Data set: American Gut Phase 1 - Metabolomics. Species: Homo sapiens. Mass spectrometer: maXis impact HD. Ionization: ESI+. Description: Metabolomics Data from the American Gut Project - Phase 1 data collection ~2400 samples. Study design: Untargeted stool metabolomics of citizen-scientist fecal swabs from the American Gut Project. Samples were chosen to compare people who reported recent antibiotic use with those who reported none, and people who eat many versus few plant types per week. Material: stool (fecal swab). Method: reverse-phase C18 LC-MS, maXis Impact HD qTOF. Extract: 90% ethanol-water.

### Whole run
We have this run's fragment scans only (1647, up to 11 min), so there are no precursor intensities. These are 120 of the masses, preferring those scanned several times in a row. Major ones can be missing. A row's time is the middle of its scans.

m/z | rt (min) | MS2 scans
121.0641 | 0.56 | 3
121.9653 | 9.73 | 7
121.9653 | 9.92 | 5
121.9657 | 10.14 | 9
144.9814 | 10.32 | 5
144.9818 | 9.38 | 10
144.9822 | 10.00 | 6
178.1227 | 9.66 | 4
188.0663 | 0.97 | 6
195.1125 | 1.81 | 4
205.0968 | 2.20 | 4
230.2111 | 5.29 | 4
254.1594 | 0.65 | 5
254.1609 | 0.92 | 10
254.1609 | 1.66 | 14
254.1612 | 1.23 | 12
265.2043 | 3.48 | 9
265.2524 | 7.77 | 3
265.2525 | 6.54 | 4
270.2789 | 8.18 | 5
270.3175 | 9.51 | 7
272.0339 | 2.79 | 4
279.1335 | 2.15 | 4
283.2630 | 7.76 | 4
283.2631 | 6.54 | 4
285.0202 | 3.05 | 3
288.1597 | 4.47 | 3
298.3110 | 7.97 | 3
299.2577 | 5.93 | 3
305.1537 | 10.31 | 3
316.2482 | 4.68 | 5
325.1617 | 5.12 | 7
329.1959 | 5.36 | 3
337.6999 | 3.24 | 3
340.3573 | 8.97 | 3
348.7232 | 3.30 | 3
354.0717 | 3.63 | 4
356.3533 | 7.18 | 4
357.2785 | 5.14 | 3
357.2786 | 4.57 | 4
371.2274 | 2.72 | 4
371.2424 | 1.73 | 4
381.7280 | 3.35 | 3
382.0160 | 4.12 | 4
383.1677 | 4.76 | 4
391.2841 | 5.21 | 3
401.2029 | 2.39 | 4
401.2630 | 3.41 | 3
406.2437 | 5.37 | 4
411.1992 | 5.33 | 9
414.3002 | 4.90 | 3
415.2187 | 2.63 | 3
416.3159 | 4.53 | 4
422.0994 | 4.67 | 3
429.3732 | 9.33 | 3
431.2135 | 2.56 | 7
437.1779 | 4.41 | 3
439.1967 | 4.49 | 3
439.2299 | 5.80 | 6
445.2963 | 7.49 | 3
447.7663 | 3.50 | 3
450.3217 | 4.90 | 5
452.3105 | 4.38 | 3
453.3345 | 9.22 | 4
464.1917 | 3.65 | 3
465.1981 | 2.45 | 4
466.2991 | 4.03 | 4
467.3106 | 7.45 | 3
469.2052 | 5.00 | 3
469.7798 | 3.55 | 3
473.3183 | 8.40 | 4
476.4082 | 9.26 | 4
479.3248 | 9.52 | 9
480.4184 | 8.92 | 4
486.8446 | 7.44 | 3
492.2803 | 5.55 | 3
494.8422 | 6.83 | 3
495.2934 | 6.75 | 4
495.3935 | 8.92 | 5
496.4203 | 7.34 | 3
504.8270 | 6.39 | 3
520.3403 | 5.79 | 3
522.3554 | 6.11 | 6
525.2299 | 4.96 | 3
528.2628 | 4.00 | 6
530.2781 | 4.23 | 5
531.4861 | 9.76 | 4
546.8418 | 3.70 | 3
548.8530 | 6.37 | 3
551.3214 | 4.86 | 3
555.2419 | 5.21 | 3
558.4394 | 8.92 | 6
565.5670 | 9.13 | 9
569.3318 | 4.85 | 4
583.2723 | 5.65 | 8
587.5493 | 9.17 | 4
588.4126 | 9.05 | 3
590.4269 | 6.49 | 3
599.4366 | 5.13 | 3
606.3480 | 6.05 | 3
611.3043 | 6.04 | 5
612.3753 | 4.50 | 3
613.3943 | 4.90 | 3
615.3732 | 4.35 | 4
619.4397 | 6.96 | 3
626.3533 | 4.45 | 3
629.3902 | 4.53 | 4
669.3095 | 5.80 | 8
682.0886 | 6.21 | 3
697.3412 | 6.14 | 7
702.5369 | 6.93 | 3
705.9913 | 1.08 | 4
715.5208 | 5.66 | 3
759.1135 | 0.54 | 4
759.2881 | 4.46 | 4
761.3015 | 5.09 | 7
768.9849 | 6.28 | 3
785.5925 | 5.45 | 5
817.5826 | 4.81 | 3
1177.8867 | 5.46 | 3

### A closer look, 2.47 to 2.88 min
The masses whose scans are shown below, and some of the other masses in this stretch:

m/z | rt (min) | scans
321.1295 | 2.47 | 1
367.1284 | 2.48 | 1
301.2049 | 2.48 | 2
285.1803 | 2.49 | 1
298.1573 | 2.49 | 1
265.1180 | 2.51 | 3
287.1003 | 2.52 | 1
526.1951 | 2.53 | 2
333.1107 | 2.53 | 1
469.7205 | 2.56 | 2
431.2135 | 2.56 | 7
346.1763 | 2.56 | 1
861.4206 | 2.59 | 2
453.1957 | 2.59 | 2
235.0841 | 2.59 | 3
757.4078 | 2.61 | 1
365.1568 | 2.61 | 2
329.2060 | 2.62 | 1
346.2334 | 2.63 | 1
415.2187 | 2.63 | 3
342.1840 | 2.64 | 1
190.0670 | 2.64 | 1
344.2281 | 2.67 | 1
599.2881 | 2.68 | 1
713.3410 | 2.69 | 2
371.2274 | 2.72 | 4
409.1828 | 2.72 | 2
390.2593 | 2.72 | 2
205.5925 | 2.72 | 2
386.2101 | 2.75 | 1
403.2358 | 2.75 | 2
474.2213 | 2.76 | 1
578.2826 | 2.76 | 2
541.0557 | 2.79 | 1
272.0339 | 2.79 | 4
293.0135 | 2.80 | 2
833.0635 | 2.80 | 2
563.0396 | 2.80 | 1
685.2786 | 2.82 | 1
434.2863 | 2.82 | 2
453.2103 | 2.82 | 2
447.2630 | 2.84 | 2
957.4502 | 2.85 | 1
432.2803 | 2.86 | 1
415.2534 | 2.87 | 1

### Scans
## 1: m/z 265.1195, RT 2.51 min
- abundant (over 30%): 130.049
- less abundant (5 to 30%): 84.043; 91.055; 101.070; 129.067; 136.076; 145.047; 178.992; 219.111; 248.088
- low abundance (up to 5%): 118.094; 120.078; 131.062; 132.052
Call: Small ions: 136.076 C8H10NO+, 130.049 C5H8NO3+, 101.070 C4H9N2O+. No confident formula. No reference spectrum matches.

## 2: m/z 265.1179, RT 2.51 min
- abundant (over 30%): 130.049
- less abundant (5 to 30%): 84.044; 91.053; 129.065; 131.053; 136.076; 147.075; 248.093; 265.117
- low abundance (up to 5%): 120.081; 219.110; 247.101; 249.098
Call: Putatively Phenylacetylglutamine (C13H16N2O4, [M+H]+): N=C(O)CCC(N=C(O)Cc1ccccc1)C(=O)O.
Peak formulas, by exact mass: 84.044 C4H6NO+ (C9H11NO3 lost); 129.065 C5H9N2O2+ (C8H8O2 lost); 130.049 C5H8NO3+ from *C(CCC(=N)O)C(=O)O; 136.076 C8H10NO+ from *N=C(O)Cc1ccccc1; 265.117 C13H17N2O4+ (precursor)

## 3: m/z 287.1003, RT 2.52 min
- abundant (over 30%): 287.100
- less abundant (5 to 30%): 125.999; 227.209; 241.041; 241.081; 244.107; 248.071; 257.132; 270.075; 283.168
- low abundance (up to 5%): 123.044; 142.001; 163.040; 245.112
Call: Comes out with scan 2, and the two masses fit one molecule, C13H16N2O4, as [M+H]+ there and [M+Na]+ here. The ion is then C13H16N2NaO4+.

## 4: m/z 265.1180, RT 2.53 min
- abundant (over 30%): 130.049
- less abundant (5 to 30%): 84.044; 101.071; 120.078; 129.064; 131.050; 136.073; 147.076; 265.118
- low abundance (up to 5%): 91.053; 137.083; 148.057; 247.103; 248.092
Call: Best ion formula, uncertain: C13H17N2O4+. This ion alone may not settle the call. (p = 0.79).
Peak formulas, by exact mass: 84.044 C4H6NO+ (C9H11NO3 lost); 91.053 C7H7+ (C6H10N2O4 lost); 101.071 C4H9N2O+ (C9H8O3 lost); 130.049 C5H8NO3+ (C8H9NO lost); 147.076 C5H11N2O3+ (C8H6O lost); 265.118 C13H17N2O4+ (precursor)

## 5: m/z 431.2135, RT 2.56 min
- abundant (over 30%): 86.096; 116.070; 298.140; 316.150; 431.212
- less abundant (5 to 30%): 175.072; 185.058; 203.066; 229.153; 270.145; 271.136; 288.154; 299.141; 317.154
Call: Likely formula C18H30N4O8 ([M+H]+, ion C18H31N4O8+). (p = 0.99). Likely class: Polypeptides.
Structure candidates for C18H30N4O8 [M+H]+, most likely first: CC(C)CC(NC(=O)C(CO)NC(=O)C(N)CC(=O)O)C(=O)N1CCCC1C(=O)O (in silico) (5%); CCC(C)C(NC(=O)C(CO)NC(=O)C(N)CC(=O)O)C(=O)N1CCCC1C(=O)O (in silico) (5%); something else (90%)
Peak formulas, by exact mass: 86.096 C5H12N+; 116.070 C5H10NO2+; 175.072 C6H11N2O4+; 185.058 C12H9O2+; 203.066 C7H11N2O5+; 229.153 C11H21N2O3+; 288.154 C12H22N3O5+ (C6H9NO3 lost); 431.212 C18H31N4O8+ (precursor)

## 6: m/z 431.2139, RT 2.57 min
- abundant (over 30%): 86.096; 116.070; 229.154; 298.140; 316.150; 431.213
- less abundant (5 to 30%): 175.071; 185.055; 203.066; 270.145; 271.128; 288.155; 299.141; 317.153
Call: Likely formula C18H30N4O8 ([M+H]+, ion C18H31N4O8+). (p = 0.99).
Structure candidates for C18H30N4O8 [M+H]+, most likely first: CC(C)CC(NC(=O)C(CO)NC(=O)C(N)CC(=O)O)C(=O)N1CCCC1C(=O)O (in silico) (5%); CCC(C)C(NC(=O)C(CO)NC(=O)C(N)CC(=O)O)C(=O)N1CCCC1C(=O)O (in silico) (5%); something else (90%)
Peak formulas, by exact mass: 86.096 C5H12N+; 116.070 C5H10NO2+; 175.071 C6H11N2O4+; 185.055 C7H9N2O4+; 203.066 C7H11N2O5+; 229.154 C11H21N2O3+; 270.145 C12H20N3O4+ (C6H11NO4 lost); 271.128 C12H19N2O5+ (C6H12N2O3 lost); 316.150 C13H22N3O6+ (C5H9NO2 lost); 431.213 C18H31N4O8+ (precursor)

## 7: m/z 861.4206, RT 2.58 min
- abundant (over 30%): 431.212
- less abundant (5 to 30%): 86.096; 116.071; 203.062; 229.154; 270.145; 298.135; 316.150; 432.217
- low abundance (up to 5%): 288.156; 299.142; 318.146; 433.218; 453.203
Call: Elutes with scan 5, and together they fit one molecule, C18H30N4O8, as [M+H]+ there and [2M+H]+ here. Without that clue: The ion at 431.212 would be the monomer if this is a proton-bound dimer. Small ions: 116.071 C5H10NO2+, 86.096 C5H12N+. No confident formula. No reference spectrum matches.

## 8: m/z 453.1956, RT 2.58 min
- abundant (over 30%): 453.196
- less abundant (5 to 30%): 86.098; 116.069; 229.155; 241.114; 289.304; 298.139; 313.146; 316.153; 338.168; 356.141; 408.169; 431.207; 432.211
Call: Appears at about the same time as scan 5, and the two masses fit one molecule, C18H30N4O8, as [M+H]+ there and [M+Na]+ here. That would make the ion C18H30N4NaO8+.
Peak formulas, by exact mass: 116.069 C5H10NO2+; 229.155 C14H22NaO+; 298.139 C13H20N3O5+ (C5H10NNaO3 lost); 313.146 C11H22N4NaO5+ (C7H8O3 lost); 316.153 C16H20N4O3+•; 356.141 C13H23N3NaO7+ (C5H7NO lost); 453.196 C18H30N4NaO8+ (precursor)

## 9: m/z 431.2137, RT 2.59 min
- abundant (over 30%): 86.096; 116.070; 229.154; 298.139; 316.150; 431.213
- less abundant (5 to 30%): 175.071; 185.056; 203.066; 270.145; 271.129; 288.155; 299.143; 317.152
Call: Likely formula C18H30N4O8 ([M+H]+, ion C18H31N4O8+). (p = 0.99). Likely class: Polypeptides.
Structure candidates for C18H30N4O8 [M+H]+, most likely first: CC(C)CC(NC(=O)C(CO)NC(=O)C(N)CC(=O)O)C(=O)N1CCCC1C(=O)O (in silico) (5%); CCC(C)C(NC(=O)C(CO)NC(=O)C(N)CC(=O)O)C(=O)N1CCCC1C(=O)O (in silico) (5%); something else (90%)
Peak formulas, by exact mass: 86.096 C5H12N+; 116.070 C5H10NO2+; 175.071 C6H11N2O4+; 185.056 C7H9N2O4+; 203.066 C7H11N2O5+; 229.154 C11H21N2O3+; 270.145 C14H22O5+•; 288.155 C12H22N3O5+ (C6H9NO3 lost); 298.139 C13H20N3O5+ (C5H11NO3 lost); 316.150 C13H22N3O6+ (C5H9NO2 lost); 431.213 C18H31N4O8+ (precursor)

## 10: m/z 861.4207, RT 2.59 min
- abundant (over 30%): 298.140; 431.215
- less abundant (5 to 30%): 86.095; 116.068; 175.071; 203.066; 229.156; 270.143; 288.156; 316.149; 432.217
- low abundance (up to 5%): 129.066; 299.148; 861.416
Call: Appears at about the same time as scan 5, and the two masses fit one molecule, C18H30N4O8, as [M+H]+ there and [2M+H]+ here. That would make the ion C36H61N8O16+.
Peak formulas, by exact mass: 86.095 C5H12N+; 175.071 C6H11N2O4+; 270.143 C12H20N3O4+; 288.156 C13H18N7O+; 298.140 C14H16N7O+; 299.148 C15H23O6+; 316.149 C13H22N3O6+; 431.215 C23H31N2O6+; 861.416 C36H61N8O16+ (precursor)

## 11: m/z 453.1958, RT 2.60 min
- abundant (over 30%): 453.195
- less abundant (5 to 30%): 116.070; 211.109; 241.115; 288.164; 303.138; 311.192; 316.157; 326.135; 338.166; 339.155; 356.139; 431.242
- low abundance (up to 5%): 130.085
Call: Elutes with scan 5, and the two masses fit one molecule, C18H30N4O8, as [M+H]+ there and [M+Na]+ here. The ion is then C18H30N4NaO8+.
Peak formulas, by exact mass: 116.070 C5H10NO2+; 130.085 C6H12NO2+; 211.109 C13H16NaO+; 241.115 C9H18N2NaO4+; 339.155 C16H23N2O6+ (C2H7N2NaO2 lost)

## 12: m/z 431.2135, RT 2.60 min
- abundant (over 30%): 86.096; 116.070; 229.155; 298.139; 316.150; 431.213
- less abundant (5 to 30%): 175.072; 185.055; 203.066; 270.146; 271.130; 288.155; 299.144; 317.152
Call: Likely formula C18H30N4O8 ([M+H]+, ion C18H31N4O8+). (p = 0.99). Likely class: Polypeptides.
Structure candidates for C18H30N4O8 [M+H]+, most likely first: CC(C)CC(NC(=O)C(CO)NC(=O)C(N)CC(=O)O)C(=O)N1CCCC1C(=O)O (in silico) (5%); CCC(C)C(NC(=O)C(CO)NC(=O)C(N)CC(=O)O)C(=O)N1CCCC1C(=O)O (in silico) (5%); something else (90%)
Peak formulas, by exact mass: 86.096 C5H12N+; 116.070 C5H10NO2+; 175.072 C6H11N2O4+; 185.055 C7H9N2O4+; 203.066 C7H11N2O5+; 229.155 C11H21N2O3+; 271.130 C15H17N3O2+•; 288.155 C12H22N3O5+ (C6H9NO3 lost); 298.139 C13H20N3O5+ (C5H11NO3 lost); 431.213 C18H31N4O8+ (precursor)

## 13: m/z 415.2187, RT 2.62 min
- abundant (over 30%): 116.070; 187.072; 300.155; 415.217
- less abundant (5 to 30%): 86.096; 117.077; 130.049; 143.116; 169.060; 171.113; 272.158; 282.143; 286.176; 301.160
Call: Likely formula C18H30N4O7 ([M+H]+, ion C18H31N4O7+). (p = 0.96).
Peak formulas, by exact mass: 86.096 C5H12N+; 116.070 C5H10NO2+; 130.049 C5H8NO3+; 169.060 C7H9N2O3+; 171.113 C8H15N2O2+; 282.143 C13H20N3O4+ (C5H11NO3 lost); 286.176 C13H24N3O4+ (C5H7NO3 lost); 415.217 C18H31N4O7+ (precursor)

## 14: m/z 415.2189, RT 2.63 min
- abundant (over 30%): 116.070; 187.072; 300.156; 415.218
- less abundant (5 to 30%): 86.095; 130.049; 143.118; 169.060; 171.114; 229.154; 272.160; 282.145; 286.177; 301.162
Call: Likely formula C18H30N4O7 ([M+H]+, ion C18H31N4O7+). (p = 0.96).
Peak formulas, by exact mass: 86.095 C5H12N+; 116.070 C5H10NO2+; 130.049 C5H8NO3+; 143.118 C7H15N2O+; 169.060 C7H9N2O3+; 229.154 C11H21N2O3+ (C7H10N2O4 lost); 272.160 C12H22N3O4+ (C6H9NO3 lost); 301.162 C15H25O6+ (C3H6N4O lost); 415.218 C18H31N4O7+ (precursor)

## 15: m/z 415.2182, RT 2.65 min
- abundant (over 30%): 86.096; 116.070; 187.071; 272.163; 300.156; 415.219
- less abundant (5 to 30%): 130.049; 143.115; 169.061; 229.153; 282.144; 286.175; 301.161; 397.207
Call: Likely formula C18H30N4O7 ([M+H]+, ion C18H31N4O7+). (p = 0.97).
Peak formulas, by exact mass: 86.096 C5H12N+; 116.070 C5H10NO2+; 130.049 C5H8NO3+; 169.061 C7H9N2O3+; 187.071 C7H11N2O4+; 229.153 C11H21N2O3+ (C7H10N2O4 lost); 272.163 C17H22NO2+; 282.144 C13H20N3O4+ (C5H11NO3 lost); 286.175 C13H24N3O4+ (C5H7NO3 lost); 397.207 C18H29N4O6+ (H2O lost); 415.219 C18H31N4O7+ (precursor)

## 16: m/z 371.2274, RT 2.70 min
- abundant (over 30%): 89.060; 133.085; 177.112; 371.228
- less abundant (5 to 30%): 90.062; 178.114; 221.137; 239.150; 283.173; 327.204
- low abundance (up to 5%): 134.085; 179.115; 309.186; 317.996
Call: [M+H]+ of C16H34O9, probably Octaethylene glycol, OCCOCCOCCOCCOCCOCCOCCOCCO. (p = 0.88). Likely class: Organooxygen compounds.
Structure candidates for C16H34O9 [M+H]+, most likely first: Octaethylene glycol, OCCOCCOCCOCCOCCOCCOCCOCCO (88%); something else (12%)
Peak formulas, by exact mass: 89.060 C4H9O2+ from *CCOCCO; 133.085 C6H13O3+ from *CCOCCOCCO; 177.112 C8H17O4+ from *CCOCCOCCOCCO; 221.137 C10H21O5+ from *CCOCCOCCOCCOCCO; 283.173 C12H27O7+ from *OCCOCCOCCOCCOCCOCCO; 371.228 C16H35O9+ (precursor)

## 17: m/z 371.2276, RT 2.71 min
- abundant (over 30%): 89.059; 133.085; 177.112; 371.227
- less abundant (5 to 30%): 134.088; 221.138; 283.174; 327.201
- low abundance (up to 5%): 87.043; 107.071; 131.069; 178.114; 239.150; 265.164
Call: Ion formula C16H35O9+; adduct and structure open. (p = 0.99).
Peak formulas, by exact mass: 89.059 C4H9O2+; 133.085 C6H13O3+; 177.112 C8H17O4+ (C8H18O5 lost); 221.138 C10H21O5+ (C6H14O4 lost); 265.164 C12H25O6+ (C4H10O3 lost); 283.174 C12H27O7+ (C4H8O2 lost); 327.201 C14H31O8+ (C2H4O lost); 371.227 C16H35O9+ (precursor)

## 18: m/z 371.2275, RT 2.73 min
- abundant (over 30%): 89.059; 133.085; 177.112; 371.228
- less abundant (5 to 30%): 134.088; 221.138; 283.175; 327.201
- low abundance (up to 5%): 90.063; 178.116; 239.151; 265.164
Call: Ion formula C16H35O9+; adduct and structure open. (p = 0.99). Likely class: Organooxygen compounds.
Peak formulas, by exact mass: 89.059 C4H9O2+; 133.085 C6H13O3+; 177.112 C8H17O4+ (C8H18O5 lost); 221.138 C10H21O5+ (C6H14O4 lost); 283.175 C12H27O7+ (C4H8O2 lost); 327.201 C14H31O8+ (C2H4O lost); 371.228 C16H35O9+ (precursor)

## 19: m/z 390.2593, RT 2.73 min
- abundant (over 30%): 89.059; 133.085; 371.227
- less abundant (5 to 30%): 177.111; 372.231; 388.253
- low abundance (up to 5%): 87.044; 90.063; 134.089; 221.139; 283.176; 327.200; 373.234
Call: Small ions: 133.085 C6H13O3+, 89.059 C4H9O2+. No confident formula. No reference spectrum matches.

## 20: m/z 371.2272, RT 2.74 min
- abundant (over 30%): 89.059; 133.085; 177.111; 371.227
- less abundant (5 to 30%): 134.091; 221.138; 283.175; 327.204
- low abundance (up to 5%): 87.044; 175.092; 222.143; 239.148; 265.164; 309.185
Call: Ion formula C16H35O9+; adduct and structure open. (p = 0.99). Likely class: Organooxygen compounds.
Peak formulas, by exact mass: 87.044 C4H7O2+; 89.059 C4H9O2+; 133.085 C6H13O3+; 177.111 C8H17O4+ (C8H18O5 lost); 221.138 C10H21O5+ (C6H14O4 lost); 265.164 C12H25O6+ (C4H10O3 lost); 283.175 C12H27O7+ (C4H8O2 lost); 371.227 C16H35O9+ (precursor)

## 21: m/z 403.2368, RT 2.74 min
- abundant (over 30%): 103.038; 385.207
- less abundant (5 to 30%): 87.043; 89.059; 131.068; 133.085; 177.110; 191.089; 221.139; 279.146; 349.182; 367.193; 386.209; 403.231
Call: Probably not a sample metabolite as such: magnesium adduct ion, MgC14H36N4O6Na+. (p = 0.73)

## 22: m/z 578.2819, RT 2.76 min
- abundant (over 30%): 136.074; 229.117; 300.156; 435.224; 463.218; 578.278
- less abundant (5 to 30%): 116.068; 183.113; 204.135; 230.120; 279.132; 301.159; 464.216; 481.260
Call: Best ion formula, uncertain: C27H40N5O9+. (p = 0.80).
Structure candidates for C27H39N5O9 [M+H]+, most likely first: CC(NC(=O)C(NC(=O)C(N)CCC(=O)O)C(C)C)C(=O)NC(Cc1ccc(O)cc1)C(=O)N1CCCC1C(=O)O (in silico) (9%); CC(NC(=O)C(CCC(=O)O)NC(=O)C(N)C(C)C)C(=O)NC(Cc1ccc(O)cc1)C(=O)N1CCCC1C(=O)O (in silico) (5%); CC(C)CC(NC(=O)C(CC(=O)O)NC(=O)C(N)Cc1ccc(O)cc1)C(=O)NC(C)C(=O)N1CCCC1C(=O)O (5%); something else (81%)
Peak formulas, by exact mass: 183.113 C9H15N2O2+; 229.117 C10H17N2O4+; 279.132 C14H19N2O4+; 464.216 C26H30N3O5+; 578.278 C27H40N5O9+ (precursor)

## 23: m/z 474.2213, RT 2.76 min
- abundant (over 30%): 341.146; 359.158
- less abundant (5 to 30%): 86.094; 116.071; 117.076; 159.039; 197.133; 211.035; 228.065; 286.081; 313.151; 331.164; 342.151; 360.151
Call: Small ions: 116.071 C5H10NO2+. No confident formula. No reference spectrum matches.

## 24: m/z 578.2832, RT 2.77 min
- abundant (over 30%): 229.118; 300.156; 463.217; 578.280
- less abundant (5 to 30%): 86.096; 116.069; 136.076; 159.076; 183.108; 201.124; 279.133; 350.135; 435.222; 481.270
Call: Best ion formula, uncertain: C27H40N5O9+. A better scan would help confirm this. (p = 0.79).
Structure candidates for C27H39N5O9 [M+H]+, most likely first: CC(NC(=O)C(NC(=O)C(N)CCC(=O)O)C(C)C)C(=O)NC(Cc1ccc(O)cc1)C(=O)N1CCCC1C(=O)O (in silico) (6%); CC(NC(=O)C(CCC(=O)O)NC(=O)C(N)C(C)C)C(=O)NC(Cc1ccc(O)cc1)C(=O)N1CCCC1C(=O)O (in silico) (4%); CC(C)CC(NC(=O)C(CC(=O)O)NC(=O)C(N)Cc1ccc(O)cc1)C(=O)NC(C)C(=O)N1CCCC1C(=O)O (4%); something else (86%)
Peak formulas, by exact mass: 86.096 C5H12N+; 116.069 C5H10NO2+; 136.076 C8H10NO+; 159.076 C6H11N2O3+; 183.108 C4H15N4O4+; 229.118 C10H17N2O4+; 279.133 C14H19N2O4+; 435.222 C21H31N4O6+ (C6H9NO3 lost); 463.217 C22H31N4O7+ (C5H9NO2 lost); 578.280 C27H40N5O9+ (precursor)

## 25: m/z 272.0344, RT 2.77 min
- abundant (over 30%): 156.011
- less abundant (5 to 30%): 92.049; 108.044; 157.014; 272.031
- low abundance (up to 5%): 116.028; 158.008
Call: [M+H]+ of C9H10N4O2S2, probably sulfamethizole, Cc1nnc(NS(=O)(=O)c2ccc(N)cc2)s1. The selected precursor is its M+1 isotope peak. (p = 0.76)

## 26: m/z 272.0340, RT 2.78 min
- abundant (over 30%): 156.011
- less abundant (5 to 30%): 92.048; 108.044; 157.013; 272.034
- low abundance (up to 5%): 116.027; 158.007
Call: Tentatively sulfamethizole, Cc1nnc(NS(=O)(=O)c2ccc(N)cc2)s1 (C9H10N4O2S2, [M+H]+). The selected precursor is its M+1 isotope peak. (p = 0.61)

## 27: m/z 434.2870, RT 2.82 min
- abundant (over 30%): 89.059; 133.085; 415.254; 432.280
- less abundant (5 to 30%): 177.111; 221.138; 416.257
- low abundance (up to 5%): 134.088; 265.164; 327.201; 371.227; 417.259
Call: Small ions: 133.085 C6H13O3+, 89.059 C4H9O2+. No confident formula. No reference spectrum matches.

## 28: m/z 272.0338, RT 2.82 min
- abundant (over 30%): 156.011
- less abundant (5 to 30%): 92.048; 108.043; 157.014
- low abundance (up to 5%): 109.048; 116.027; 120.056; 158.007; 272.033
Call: Formula candidates: C9H10N3O5S+ 0.19. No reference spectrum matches.

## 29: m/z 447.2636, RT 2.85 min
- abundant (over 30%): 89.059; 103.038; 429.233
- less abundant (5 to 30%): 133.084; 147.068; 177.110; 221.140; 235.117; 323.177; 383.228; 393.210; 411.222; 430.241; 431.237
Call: Small ions: 103.038 C4H7O3+, 89.059 C4H9O2+. No confident formula. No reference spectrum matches.

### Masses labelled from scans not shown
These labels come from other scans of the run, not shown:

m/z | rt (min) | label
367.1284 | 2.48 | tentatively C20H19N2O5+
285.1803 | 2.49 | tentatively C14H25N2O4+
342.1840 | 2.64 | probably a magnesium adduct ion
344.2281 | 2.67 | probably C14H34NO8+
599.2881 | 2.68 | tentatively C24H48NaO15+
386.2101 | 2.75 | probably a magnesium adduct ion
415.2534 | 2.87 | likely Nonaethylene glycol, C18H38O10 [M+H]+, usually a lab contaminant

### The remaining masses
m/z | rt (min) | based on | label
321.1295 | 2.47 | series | probably a PEG-type polymer or detergent, one of a series with steps of C2H4O
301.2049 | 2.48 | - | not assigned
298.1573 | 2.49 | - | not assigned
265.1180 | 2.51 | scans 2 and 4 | putatively Phenylacetylglutamine, C13H16N2O4 [M+H]+
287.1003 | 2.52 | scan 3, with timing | probably [M+Na]+ of the molecule that gives 265.1180 (putatively Phenylacetylglutamine)
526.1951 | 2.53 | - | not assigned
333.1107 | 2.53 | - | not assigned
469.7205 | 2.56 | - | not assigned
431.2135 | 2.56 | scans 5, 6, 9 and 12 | probably C18H30N4O8 [M+H]+
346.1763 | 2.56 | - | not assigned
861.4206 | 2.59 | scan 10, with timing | probably [2M+H]+ of the molecule that gives 431.2135 (C18H30N4O8)
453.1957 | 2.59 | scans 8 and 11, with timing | probably [M+Na]+ of the molecule that gives 431.2135 (C18H30N4O8)
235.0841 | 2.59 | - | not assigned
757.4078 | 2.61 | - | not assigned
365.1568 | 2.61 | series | probably a PEG-type polymer or detergent, one of a series with steps of C2H4O
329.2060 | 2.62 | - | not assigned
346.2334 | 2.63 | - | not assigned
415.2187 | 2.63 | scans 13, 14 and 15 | probably C18H30N4O7 [M+H]+
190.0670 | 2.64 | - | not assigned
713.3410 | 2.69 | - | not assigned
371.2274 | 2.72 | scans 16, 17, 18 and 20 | likely Octaethylene glycol, C16H34O9 [M+H]+, usually a lab contaminant
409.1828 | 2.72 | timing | probably [M+K]+ of the molecule that gives 371.2274 (likely Octaethylene glycol), usually a lab contaminant
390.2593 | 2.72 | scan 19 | not assigned
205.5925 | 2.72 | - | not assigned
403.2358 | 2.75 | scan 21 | probably a magnesium adduct ion
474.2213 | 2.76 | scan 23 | not assigned
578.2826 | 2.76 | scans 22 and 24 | tentatively C27H40N5O9+
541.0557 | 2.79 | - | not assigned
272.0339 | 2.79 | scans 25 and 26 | perhaps an isotope peak of C9H11N4O2S2+
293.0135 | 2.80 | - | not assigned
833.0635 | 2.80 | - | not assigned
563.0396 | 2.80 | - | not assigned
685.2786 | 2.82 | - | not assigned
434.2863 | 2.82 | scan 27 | not assigned
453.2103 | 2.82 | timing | probably [M+K]+ of the molecule that gives 415.2534 (likely Nonaethylene glycol), usually a lab contaminant
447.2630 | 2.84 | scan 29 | not assigned
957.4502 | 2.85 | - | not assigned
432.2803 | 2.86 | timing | probably [M+NH4]+ of the molecule that gives 415.2534 (likely Nonaethylene glycol), usually a lab contaminant

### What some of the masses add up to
- At 2.51 min, 2 masses probably come from one molecule, putatively Phenylacetylglutamine (C13H16N2O4): 265.1180 [M+H]+ and 287.1003 [M+Na]+.
- At 2.56 min, 3 masses probably come from one molecule, C18H30N4O8: 431.2135 [M+H]+, 453.1957 [M+Na]+ and 861.4206 [2M+H]+.
- At 2.72 min, 2 masses probably come from one molecule, likely Octaethylene glycol (C16H34O9), usually a lab contaminant: 371.2274 [M+H]+ and 409.1828 [M+K]+.
- At 2.87 min, 3 masses probably come from one molecule, likely Nonaethylene glycol (C18H38O10), usually a lab contaminant: 415.2534 [M+H]+, 432.2803 [M+NH4]+ and 453.2103 [M+K]+.